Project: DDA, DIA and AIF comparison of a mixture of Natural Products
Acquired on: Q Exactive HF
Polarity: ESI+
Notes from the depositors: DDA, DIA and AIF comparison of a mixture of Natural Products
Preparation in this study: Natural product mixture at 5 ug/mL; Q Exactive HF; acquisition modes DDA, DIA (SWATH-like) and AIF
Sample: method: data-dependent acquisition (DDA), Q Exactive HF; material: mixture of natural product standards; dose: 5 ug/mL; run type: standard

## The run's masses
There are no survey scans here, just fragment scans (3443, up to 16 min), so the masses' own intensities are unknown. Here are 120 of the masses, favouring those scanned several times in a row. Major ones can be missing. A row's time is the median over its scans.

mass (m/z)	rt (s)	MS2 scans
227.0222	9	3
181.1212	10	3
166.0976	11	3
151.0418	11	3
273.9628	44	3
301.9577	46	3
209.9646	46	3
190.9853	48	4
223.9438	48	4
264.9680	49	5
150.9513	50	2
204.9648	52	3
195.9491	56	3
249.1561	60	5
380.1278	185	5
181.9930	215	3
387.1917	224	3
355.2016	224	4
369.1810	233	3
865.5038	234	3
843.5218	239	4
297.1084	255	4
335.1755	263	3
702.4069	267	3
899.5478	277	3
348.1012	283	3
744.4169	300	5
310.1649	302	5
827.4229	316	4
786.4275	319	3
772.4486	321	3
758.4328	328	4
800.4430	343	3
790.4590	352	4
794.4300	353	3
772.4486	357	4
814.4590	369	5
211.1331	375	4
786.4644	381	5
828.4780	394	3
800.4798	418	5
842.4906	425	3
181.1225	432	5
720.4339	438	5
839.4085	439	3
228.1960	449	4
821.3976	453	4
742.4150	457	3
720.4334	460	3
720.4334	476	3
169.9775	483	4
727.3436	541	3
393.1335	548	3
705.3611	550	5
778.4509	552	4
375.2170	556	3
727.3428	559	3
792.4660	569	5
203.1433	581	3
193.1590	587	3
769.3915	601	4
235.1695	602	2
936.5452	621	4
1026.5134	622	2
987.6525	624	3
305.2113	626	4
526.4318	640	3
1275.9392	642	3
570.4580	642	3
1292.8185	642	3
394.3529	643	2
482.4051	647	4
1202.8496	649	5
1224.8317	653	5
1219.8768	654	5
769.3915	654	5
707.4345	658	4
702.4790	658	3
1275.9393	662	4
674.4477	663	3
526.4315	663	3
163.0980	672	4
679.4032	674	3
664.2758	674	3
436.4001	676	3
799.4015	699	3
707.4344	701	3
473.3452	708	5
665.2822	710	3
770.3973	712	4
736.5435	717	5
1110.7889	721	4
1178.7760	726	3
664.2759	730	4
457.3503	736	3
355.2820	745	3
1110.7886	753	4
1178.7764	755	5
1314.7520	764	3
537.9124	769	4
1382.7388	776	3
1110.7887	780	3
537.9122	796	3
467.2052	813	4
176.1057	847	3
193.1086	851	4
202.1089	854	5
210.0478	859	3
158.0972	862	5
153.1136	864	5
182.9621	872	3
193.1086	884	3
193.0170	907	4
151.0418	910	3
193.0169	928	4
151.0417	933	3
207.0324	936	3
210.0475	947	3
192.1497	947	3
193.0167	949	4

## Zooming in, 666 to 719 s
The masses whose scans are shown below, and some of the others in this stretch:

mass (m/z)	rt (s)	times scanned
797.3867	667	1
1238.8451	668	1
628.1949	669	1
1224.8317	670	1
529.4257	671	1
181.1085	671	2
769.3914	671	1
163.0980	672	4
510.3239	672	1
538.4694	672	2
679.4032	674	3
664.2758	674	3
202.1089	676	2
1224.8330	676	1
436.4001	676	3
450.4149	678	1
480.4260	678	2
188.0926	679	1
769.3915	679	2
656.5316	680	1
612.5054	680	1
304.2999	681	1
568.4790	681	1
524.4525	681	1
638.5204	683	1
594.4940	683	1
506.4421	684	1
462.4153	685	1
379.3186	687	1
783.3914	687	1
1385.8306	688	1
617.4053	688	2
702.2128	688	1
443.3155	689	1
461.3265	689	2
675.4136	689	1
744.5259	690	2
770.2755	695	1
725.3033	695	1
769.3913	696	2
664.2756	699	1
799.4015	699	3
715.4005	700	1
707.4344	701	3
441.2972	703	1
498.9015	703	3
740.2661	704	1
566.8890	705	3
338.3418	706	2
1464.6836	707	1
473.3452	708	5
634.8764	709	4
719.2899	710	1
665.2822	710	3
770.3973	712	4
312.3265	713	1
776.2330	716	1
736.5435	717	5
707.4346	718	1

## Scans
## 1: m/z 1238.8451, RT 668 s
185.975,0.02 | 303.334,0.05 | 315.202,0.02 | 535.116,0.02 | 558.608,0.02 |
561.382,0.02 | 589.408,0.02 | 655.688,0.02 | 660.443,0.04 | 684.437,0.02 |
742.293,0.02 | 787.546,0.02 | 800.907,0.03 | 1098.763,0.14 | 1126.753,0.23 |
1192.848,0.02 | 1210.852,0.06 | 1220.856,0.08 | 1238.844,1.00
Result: C63H113N11NaO12+; most likely C63H113N11O12 as [M+Na]+. No structure assigned.
Assigned peaks:
- 1238.844 = C63H113N11NaO12+ (precursor)
- 1210.852 = C62H113N11NaO11+ (CO lost)
Structure candidates for C63H113N11O12 [M+Na]+, most likely first:
- Alisporivir, CC=CCC(C)C(O)C1C(=O)NC(CC)C(=O)N(C)C(C)C(=O)N(CC)C(C(C)C)C(=O)NC(C(C)C)C(=O)N(C)C(CC(C)C)C(=O)NC(C)C(=O)NC(C)C(=O)N(C)C(CC(C)C)C(=O)N(C)C(CC(C)C)C(=O)N(C)C(C(C)C)C(=O)N1C 0.22
- CC=CCC(C)C(O)C1C(=O)NC(CC)C(=O)N(C)C(C)C(=O)N(C)C(CC(C)C)C(=O)NC(C(C)C)C(=O)N(C)C(CC(C)C)C(=O)NC(C)C(=O)NC(C)C(=O)N(C)C(CC(C)C)C(=O)N(C)C(CC(C)C)C(=O)N(C)C(C(C)C)C(=O)N1C 0.14
- CC=CCC(C)C(O)C1C(=O)NC(CC)C(=O)N(C)CC(=O)N(C)C(CC(C)C)C(=O)NC(C(C)C)C(=O)N(C)C(CC(C)C)C(=O)NC(C)C(=O)N(C)C(C)C(=O)N(C)C(CC(C)C)C(=O)N(C)C(CC(C)C)C(=O)N(C)C(C(C)C)C(=O)N1C 0.08
- CC=CCC(C)C(O)C1C(=O)NC(CC)C(=O)N(C)CC(=O)N(C)C(CCC(C)C)C(=O)NC(C(C)C)C(=O)N(C)C(CC(C)C)C(=O)NC(C)C(=O)NC(C)C(=O)N(C)C(CC(C)C)C(=O)N(C)C(CC(C)C)C(=O)N(C)C(C(C)C)C(=O)N1C 0.05
- CC=CCC(C)C(O)C1C(=O)NC(CC)C(=O)N(C)CC(=O)N(C)C(CC(C)C)C(=O)NC(C(C)C)C(=O)N(C)C(CC(C)C)C(=O)NC(C)C(=O)NC(C)C(=O)N(C)C(CC(C)C)C(=O)N(C)C(CC(C)C)C(=O)N(C)C(C(C)CC)C(=O)N1C 0.05
- other 0.46

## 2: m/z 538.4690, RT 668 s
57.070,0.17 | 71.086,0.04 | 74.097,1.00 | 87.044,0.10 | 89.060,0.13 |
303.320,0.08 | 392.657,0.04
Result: Ion formula probably C29H64NO7+.
Assigned peaks:
- 87.044 = C4H7O2+
- 57.070 = C4H9+

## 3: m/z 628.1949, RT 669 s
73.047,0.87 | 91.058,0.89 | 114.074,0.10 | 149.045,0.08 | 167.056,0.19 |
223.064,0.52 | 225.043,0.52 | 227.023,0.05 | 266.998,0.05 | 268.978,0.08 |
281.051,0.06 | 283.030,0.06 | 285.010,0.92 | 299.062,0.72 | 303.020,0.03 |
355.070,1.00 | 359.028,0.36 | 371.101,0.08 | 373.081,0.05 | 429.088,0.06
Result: Likely siloxane background ion.

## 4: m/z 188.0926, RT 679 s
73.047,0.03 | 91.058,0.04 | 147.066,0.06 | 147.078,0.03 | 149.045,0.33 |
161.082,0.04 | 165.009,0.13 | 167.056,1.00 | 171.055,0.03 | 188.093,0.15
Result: Likely siloxane background ion.

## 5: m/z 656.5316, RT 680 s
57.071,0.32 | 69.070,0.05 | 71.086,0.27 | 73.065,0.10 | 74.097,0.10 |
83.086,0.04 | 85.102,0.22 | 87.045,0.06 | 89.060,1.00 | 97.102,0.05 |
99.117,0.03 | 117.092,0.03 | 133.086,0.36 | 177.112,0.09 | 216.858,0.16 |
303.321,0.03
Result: Likely CCCCCCCCCCCCCCCCOCCOCCOCCOCCOCCOCCOCCOCCOCCO or a close isomer (C34H70O10, [M+NH4]+).
Assigned peaks:
- 97.102 = C7H13+
- 87.045 = C4H7O2+
- 85.102 = C6H13+
- 73.065 = C4H9O+
- 71.086 = C5H11+
- 69.070 = C5H9+
- 57.071 = C4H9+

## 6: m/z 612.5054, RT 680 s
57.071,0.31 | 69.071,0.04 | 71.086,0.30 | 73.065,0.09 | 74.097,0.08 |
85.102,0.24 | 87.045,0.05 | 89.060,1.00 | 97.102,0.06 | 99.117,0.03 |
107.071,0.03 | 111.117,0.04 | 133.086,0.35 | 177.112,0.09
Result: [M+NH4]+ of C32H66O9; a weak lead is CCCCCCCCCCCCOCCOCCOCCOCCOCCOCCOCCOCCOCCCC or something close to it. Class: Organooxygen compounds.
Assigned peaks:
- 97.102 = C7H13+
- 87.045 = C4H7O2+
- 85.102 = C6H13+
- 73.065 = C4H9O+
- 71.086 = C5H11+
- 69.071 = C5H9+
- 57.071 = C4H9+

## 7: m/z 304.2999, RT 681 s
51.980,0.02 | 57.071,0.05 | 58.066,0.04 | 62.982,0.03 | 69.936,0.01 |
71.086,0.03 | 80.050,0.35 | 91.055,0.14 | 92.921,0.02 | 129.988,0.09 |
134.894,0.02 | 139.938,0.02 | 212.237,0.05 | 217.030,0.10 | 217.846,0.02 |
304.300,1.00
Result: Likely Cetylpyridinium, CCCCCCCCCCCCCCCC[n+]1ccccc1 or a close isomer (C21H38N, [M]+). Class: Pyridines and derivatives.
Assigned peaks:
- 304.300 = C21H38N+ (precursor)
- 212.237 = C14H30N+ (C7H8 lost)
- 91.055 = C7H7+
- 80.050 = C5H6N+
- 71.086 = C5H11+
- 58.066 = C3H8N+
- 57.071 = C4H9+

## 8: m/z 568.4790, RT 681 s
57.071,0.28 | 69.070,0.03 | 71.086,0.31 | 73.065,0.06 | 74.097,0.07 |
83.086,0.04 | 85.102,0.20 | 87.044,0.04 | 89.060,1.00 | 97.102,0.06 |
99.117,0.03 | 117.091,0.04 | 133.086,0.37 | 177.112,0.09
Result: [M+NH4]+ of C30H62O8; a weak lead is CCCCCCCCCCCCCCCCOCCOCCOCCOCCOCCOCCOCCO or something close to it.
Assigned peaks:
- 97.102 = C7H13+
- 85.102 = C6H13+
- 83.086 = C6H11+
- 73.065 = C4H9O+
- 71.086 = C5H11+
- 57.071 = C4H9+

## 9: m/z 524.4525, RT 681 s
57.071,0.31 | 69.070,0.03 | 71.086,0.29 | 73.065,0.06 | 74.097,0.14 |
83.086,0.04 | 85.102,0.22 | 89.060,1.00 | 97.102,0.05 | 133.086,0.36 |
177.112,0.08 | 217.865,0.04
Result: [M+NH4]+ of C28H58O7; a weak lead is CCCCCCCCCCCCCCCCOCCOCCOCCOCCOCCOCCO or something close to it. Class: Organooxygen compounds.
Assigned peaks:
- 97.102 = C7H13+
- 85.102 = C6H13+
- 83.086 = C6H11+
- 73.065 = C4H9O+
- 71.086 = C5H11+
- 57.071 = C4H9+

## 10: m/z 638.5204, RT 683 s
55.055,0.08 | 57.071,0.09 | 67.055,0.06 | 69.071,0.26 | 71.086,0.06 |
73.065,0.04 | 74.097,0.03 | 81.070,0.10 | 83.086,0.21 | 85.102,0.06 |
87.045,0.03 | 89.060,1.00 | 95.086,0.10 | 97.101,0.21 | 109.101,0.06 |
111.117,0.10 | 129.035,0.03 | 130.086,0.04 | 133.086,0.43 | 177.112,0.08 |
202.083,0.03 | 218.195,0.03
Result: [M+NH4]+ of C34H68O9; a weak lead is CCCCCCCCC=CCCCCCCCCOCCOCCOCCOCCOCCOCCOCCOCCO or something close to it. Class: Organooxygen compounds.
Assigned peaks:
- 111.117 = C8H15+
- 109.101 = C8H13+
- 97.101 = C7H13+
- 95.086 = C7H11+
- 85.102 = C6H13+
- 83.086 = C6H11+
- 81.070 = C6H9+
- 73.065 = C4H9O+
- 71.086 = C5H11+
- 69.071 = C5H9+
- 67.055 = C5H7+
- 57.071 = C4H9+
- 55.055 = C4H7+

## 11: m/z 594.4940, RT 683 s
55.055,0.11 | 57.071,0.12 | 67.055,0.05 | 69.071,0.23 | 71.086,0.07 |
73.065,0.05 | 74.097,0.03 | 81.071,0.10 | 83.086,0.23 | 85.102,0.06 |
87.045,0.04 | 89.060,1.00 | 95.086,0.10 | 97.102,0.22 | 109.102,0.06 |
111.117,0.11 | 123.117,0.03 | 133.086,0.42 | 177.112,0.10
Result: [M+NH4]+ of C32H64O8; a weak lead is CCCCCCCCC=CCCCCCCCCOCCOCCOCCOCCOCCOCCOCCO or something close to it.
Assigned peaks:
- 111.117 = C8H15+
- 109.102 = C8H13+
- 97.102 = C7H13+
- 95.086 = C7H11+
- 85.102 = C6H13+
- 83.086 = C6H11+
- 81.071 = C6H9+
- 73.065 = C4H9O+
- 71.086 = C5H11+
- 69.071 = C5H9+
- 67.055 = C5H7+
- 57.071 = C4H9+
- 55.055 = C4H7+

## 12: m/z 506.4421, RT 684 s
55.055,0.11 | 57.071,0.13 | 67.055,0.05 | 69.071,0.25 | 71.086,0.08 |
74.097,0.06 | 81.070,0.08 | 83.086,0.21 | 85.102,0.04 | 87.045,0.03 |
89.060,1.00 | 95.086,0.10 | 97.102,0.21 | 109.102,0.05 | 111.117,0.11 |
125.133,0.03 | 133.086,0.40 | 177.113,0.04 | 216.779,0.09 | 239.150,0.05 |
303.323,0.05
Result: [M+NH4]+ of C28H56O6; a weak lead is CCCCCCCCC=CCCCCCCCCOCCOCCOCCOCCOCCO or something close to it. Class: Organooxygen compounds.
Assigned peaks:
- 239.150 = C10H23O6+
- 111.117 = C8H15+
- 109.102 = C8H13+
- 97.102 = C7H13+
- 95.086 = C7H11+
- 85.102 = C6H13+
- 83.086 = C6H11+
- 81.070 = C6H9+
- 71.086 = C5H11+
- 69.071 = C5H9+
- 67.055 = C5H7+
- 57.071 = C4H9+
- 55.055 = C4H7+

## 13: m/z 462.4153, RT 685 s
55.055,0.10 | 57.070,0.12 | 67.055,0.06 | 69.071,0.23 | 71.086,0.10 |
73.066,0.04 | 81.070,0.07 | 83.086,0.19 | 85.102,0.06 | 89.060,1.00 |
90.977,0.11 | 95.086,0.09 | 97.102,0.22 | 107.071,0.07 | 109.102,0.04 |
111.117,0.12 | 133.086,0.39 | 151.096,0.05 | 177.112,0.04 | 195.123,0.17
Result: [M+NH4]+ of C26H52O5; a weak lead is 2-[2-[2-(2-octadec-9-enoxyethoxy)ethoxy]ethoxy]ethanol, CCCCCCCCC=CCCCCCCCCOCCOCCOCCOCCO or something close to it.
Assigned peaks:
- 195.123 = C8H19O5+
- 151.096 = C6H15O4+
- 111.117 = C8H15+
- 109.102 = C8H13+
- 107.071 = C4H11O3+
- 97.102 = C7H13+
- 95.086 = C7H11+
- 85.102 = C6H13+
- 83.086 = C6H11+
- 81.070 = C6H9+
- 71.086 = C5H11+
- 69.071 = C5H9+
- 67.055 = C5H7+
- 57.070 = C4H9+
- 55.055 = C4H7+

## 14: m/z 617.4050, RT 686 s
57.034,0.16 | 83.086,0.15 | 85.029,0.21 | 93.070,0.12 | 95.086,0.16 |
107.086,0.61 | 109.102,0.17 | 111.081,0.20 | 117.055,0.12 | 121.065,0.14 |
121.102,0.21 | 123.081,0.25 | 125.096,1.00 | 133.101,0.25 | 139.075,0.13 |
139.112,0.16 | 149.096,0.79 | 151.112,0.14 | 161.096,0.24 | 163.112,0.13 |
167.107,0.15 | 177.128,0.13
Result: Ion formula probably C36H57O8+.
Assigned peaks:
- 177.128 = C12H17O+
- 167.107 = C10H15O2+
- 163.112 = C11H15O+
- 161.096 = C11H13O+
- 151.112 = C10H15O+
- 149.096 = C10H13O+
- 139.112 = C9H15O+
- 139.075 = C8H11O2+
- 133.101 = C10H13+
- 125.096 = C8H13O+
- 123.081 = C8H11O+
- 121.102 = C9H13+
- 121.065 = C8H9O+
- 117.055 = C5H9O3+
- 111.081 = C7H11O+
- 109.102 = C8H13+
- 107.086 = C8H11+
- 95.086 = C7H11+
- 93.070 = C7H9+
- 85.029 = C4H5O2+
- 83.086 = C6H11+
- 57.034 = C3H5O+

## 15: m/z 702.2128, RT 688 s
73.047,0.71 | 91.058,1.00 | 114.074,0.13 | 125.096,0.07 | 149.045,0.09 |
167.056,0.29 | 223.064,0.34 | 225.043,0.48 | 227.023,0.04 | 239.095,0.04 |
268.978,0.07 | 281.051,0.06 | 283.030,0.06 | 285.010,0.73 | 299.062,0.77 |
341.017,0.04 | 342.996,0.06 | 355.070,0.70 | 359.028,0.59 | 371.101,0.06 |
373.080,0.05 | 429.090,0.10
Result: Likely siloxane background ion.

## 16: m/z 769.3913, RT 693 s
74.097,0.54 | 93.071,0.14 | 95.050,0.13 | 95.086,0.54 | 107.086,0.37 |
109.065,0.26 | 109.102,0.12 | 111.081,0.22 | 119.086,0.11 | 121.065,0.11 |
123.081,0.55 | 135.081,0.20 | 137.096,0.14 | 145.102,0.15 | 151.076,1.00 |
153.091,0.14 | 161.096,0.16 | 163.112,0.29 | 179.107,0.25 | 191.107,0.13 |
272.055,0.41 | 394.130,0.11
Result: C41H57N2O12+; most likely C41H56N2O12 as [M+H]+. No structure assigned.
Assigned peaks:
- 394.130 = C22H20NO6+
- 272.055 = C14H10NO5+
- 191.107 = C12H15O2+
- 179.107 = C11H15O2+
- 163.112 = C11H15O+
- 161.096 = C11H13O+
- 153.091 = C9H13O2+
- 151.076 = C9H11O2+
- 145.102 = C11H13+
- 137.096 = C9H13O+
- 135.081 = C9H11O+
- 123.081 = C8H11O+
- 121.065 = C8H9O+
- 119.086 = C9H11+
- 111.081 = C7H11O+
- 109.102 = C8H13+
- 109.065 = C7H9O+
- 107.086 = C8H11+
- 95.086 = C7H11+
- 95.050 = C6H7O+
- 93.071 = C7H9+
- 74.097 = C4H12N+
Structure candidates for C41H56N2O12 [M+H]+, most likely first:
- CCN(CC)C(=O)COc1cc2c(O)c3c(O)c(C)c4c(c13)C(=O)C(C)(OC=CC(OC)C(C)C(O)C(C)C(O)C(C)C(O)C(C)C=CC=C(C)C(=O)N2)O4 0.29
- CCCNCc1c2c(O)c3c(O)c(C)c4c(c3c1O)C(=O)C(C)(OC=CC(OC)C(C)C(OC(C)=O)C(C)C(O)C(C)C(O)C(C)C=CC=C(C)C(=O)N2)O4 0.07
- other 0.64

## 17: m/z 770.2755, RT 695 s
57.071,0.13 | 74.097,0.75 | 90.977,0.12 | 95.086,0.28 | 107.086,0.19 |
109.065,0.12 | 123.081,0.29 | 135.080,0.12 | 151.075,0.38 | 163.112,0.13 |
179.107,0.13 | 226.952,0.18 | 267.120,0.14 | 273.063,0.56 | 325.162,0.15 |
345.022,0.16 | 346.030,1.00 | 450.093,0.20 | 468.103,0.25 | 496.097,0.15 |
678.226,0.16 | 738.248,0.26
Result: Fragments with one fitting formula: 163.112 C11H15O+, 135.080 C9H11O+, 123.081 C8H11O+, 109.065 C7H9O+, 107.086 C8H11+, 95.086 C7H11+, 74.097 C4H12N+.

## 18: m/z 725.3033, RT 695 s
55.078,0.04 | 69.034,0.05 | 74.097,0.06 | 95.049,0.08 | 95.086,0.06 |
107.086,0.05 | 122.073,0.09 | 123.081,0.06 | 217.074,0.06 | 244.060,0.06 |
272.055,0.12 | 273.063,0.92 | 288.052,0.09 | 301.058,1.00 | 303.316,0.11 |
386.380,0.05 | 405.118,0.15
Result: Fragments with one fitting formula: 123.081 C8H11O+, 107.086 C8H11+, 95.086 C7H11+, 95.049 C6H7O+, 74.097 C4H12N+, 69.034 C4H5O+. Formula candidates: C36H45N4O12+, score 0.09.

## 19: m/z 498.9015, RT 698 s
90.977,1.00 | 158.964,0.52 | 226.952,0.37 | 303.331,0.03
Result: Likely salt cluster ion.

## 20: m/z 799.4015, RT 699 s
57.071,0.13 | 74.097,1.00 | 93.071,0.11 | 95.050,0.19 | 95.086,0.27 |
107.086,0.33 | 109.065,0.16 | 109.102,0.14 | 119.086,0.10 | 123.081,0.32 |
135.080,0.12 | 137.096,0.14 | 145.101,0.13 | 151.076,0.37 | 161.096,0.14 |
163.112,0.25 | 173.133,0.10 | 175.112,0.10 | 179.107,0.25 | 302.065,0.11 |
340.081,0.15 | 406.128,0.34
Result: Ion formula probably C42H59N2O13+.
Assigned peaks:
- 406.128 = C23H20NO6+
- 340.081 = C18H14NO6+
- 179.107 = C11H15O2+
- 175.112 = C12H15O+
- 173.133 = C13H17+
- 163.112 = C11H15O+
- 161.096 = C11H13O+
- 151.076 = C9H11O2+
- 145.101 = C11H13+
- 137.096 = C9H13O+
- 135.080 = C9H11O+
- 123.081 = C8H11O+
- 119.086 = C9H11+
- 109.102 = C8H13+
- 109.065 = C7H9O+
- 107.086 = C8H11+
- 95.086 = C7H11+
- 95.050 = C6H7O+
- 93.071 = C7H9+
- 74.097 = C4H12N+
- 57.071 = C4H9+

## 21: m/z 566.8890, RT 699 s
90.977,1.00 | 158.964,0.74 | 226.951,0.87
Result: Likely salt cluster ion.

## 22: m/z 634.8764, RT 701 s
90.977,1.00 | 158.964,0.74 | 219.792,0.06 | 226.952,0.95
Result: Likely salt cluster ion.

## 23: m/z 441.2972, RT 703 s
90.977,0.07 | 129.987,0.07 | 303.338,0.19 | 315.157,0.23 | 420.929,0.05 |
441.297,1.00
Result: Composition C26H42NaO4+; not identified further. This scan alone may not settle the call.

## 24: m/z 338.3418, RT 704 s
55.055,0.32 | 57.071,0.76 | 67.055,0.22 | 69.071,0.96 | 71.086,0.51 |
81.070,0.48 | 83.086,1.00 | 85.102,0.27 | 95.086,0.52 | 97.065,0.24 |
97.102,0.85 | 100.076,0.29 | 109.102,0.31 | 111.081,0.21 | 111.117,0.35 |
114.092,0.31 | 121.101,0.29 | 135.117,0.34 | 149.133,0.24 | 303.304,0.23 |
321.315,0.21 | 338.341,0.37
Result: C22H44NO+; most likely C22H43NO as [M+H]+. No structure assigned.
Assigned peaks:
- 338.341 = C22H44NO+ (precursor)
- 321.315 = C22H41O+ (NH3 lost)
- 303.304 = C22H39+ (H2O + NH3 lost)
- 149.133 = C11H17+
- 135.117 = C10H15+
- 121.101 = C9H13+
- 114.092 = C6H12NO+
- 111.117 = C8H15+
- 111.081 = C7H11O+
- 109.102 = C8H13+
- 100.076 = C5H10NO+
- 97.102 = C7H13+
- 97.065 = C6H9O+
- 95.086 = C7H11+
- 85.102 = C6H13+
- 83.086 = C6H11+
- 81.070 = C6H9+
- 71.086 = C5H11+
- 69.071 = C5H9+
- 67.055 = C5H7+
- 57.071 = C4H9+
- 55.055 = C4H7+

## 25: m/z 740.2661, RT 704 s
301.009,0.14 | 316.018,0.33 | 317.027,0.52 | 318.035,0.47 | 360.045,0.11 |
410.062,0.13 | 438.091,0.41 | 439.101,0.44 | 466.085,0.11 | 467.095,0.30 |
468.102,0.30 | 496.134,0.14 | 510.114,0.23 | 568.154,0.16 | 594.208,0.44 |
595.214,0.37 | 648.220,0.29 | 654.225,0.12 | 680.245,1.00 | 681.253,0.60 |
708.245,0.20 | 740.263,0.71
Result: Precursor loses C2H4O2 to 680.245, C6H10O4 to 594.208.

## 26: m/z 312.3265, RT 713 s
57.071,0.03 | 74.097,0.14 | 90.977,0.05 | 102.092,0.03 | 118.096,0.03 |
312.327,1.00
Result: C20H42NO+; most likely C20H41NO as [M+H]+. No structure assigned.
Assigned peaks:
- 312.327 = C20H42NO+ (precursor)
- 102.092 = C5H12NO+
- 74.097 = C4H12N+
- 57.071 = C4H9+
Structure candidates for C20H41NO [M+H]+, most likely first:
- N,N-diethylhexadecanamide, CCCCCCCCCCCCCCCC(=O)N(CC)CC 0.47
- Icosanamide, CCCCCCCCCCCCCCCCCCCC(N)=O 0.03
- other 0.50

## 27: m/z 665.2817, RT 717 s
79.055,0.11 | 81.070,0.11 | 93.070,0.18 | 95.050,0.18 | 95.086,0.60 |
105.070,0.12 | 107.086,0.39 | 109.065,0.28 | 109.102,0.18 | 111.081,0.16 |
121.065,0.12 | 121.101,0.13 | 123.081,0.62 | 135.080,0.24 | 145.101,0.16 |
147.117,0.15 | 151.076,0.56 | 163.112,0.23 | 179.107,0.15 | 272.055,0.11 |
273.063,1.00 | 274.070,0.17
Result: Fragments with one fitting formula: 163.112 C11H15O+, 147.117 C11H15+, 145.101 C11H13+, 135.080 C9H11O+, 123.081 C8H11O+, 121.101 C9H13+, 121.065 C8H9O+, 111.081 C7H11O+, 109.102 C8H13+, 109.065 C7H9O+, 107.086 C8H11+, 105.070 C8H9+, 95.086 C7H11+, 95.050 C6H7O+, 93.070 C7H9+, 81.070 C6H9+, 79.055 C6H7+.

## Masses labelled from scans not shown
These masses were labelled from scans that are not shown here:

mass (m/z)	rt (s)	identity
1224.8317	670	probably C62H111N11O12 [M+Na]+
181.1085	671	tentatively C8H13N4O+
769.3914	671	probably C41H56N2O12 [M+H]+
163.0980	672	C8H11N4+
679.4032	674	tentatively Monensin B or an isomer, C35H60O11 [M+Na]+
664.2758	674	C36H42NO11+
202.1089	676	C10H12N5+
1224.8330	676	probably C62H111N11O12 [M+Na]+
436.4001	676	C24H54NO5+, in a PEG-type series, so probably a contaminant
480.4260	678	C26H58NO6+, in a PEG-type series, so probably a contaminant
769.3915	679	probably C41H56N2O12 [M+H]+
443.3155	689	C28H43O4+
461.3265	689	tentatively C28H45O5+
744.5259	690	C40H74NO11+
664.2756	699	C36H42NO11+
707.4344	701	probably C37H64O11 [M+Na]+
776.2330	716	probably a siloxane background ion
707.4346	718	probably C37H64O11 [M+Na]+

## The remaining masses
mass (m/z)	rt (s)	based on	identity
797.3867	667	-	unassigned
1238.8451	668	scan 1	probably C63H113N11O12 [M+Na]+
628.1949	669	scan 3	probably a siloxane background ion
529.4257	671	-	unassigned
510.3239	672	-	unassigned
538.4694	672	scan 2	tentatively C29H64NO7+
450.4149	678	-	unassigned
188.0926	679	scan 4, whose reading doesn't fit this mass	unassigned
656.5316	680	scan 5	likely CCCCCCCCCCCCCCCCOCCOCCOCCOCCOCCOCCOCCOCCOCCO or an isomer, C34H70O10 [M+NH4]+, usually a lab contaminant
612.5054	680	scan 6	tentatively CCCCCCCCCCCCOCCOCCOCCOCCOCCOCCOCCOCCOCCCC or an isomer, C32H66O9 [M+NH4]+, usually a lab contaminant
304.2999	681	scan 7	likely Cetylpyridinium or an isomer, C21H38N [M]+, usually a lab contaminant
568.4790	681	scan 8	tentatively CCCCCCCCCCCCCCCCOCCOCCOCCOCCOCCOCCOCCO or an isomer, C30H62O8 [M+NH4]+, usually a lab contaminant
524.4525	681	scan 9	tentatively CCCCCCCCCCCCCCCCOCCOCCOCCOCCOCCOCCO or an isomer, C28H58O7 [M+NH4]+, usually a lab contaminant
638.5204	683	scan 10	tentatively CCCCCCCCC=CCCCCCCCCOCCOCCOCCOCCOCCOCCOCCOCCO or an isomer, C34H68O9 [M+NH4]+, usually a lab contaminant
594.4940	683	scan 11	tentatively CCCCCCCCC=CCCCCCCCCOCCOCCOCCOCCOCCOCCOCCO or an isomer, C32H64O8 [M+NH4]+, usually a lab contaminant
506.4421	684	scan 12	tentatively CCCCCCCCC=CCCCCCCCCOCCOCCOCCOCCOCCO or an isomer, C28H56O6 [M+NH4]+, usually a lab contaminant
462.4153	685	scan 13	tentatively 2-[2-[2-(2-octadec-9-enoxyethoxy)ethoxy]ethoxy]ethanol or an isomer, C26H52O5 [M+NH4]+, usually a lab contaminant
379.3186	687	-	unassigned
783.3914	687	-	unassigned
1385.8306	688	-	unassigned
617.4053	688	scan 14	tentatively C36H57O8+
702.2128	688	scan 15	probably a siloxane background ion
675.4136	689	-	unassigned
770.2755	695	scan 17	unassigned
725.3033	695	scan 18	unassigned
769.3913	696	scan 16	probably C41H56N2O12 [M+H]+
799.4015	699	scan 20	tentatively C42H59N2O13+
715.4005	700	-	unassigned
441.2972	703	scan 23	probably C26H42NaO4+
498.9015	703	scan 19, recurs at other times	probably a salt cluster ion (perhaps background, or a peak's tail)
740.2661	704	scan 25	unassigned
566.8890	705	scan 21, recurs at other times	probably a salt cluster ion (perhaps background, or a peak's tail)
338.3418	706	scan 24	probably C22H43NO [M+H]+
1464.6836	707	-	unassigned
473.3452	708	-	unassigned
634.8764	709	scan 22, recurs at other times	probably a salt cluster ion (perhaps background, or a peak's tail)
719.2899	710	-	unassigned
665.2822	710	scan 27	unassigned
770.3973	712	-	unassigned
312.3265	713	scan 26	probably C20H41NO [M+H]+
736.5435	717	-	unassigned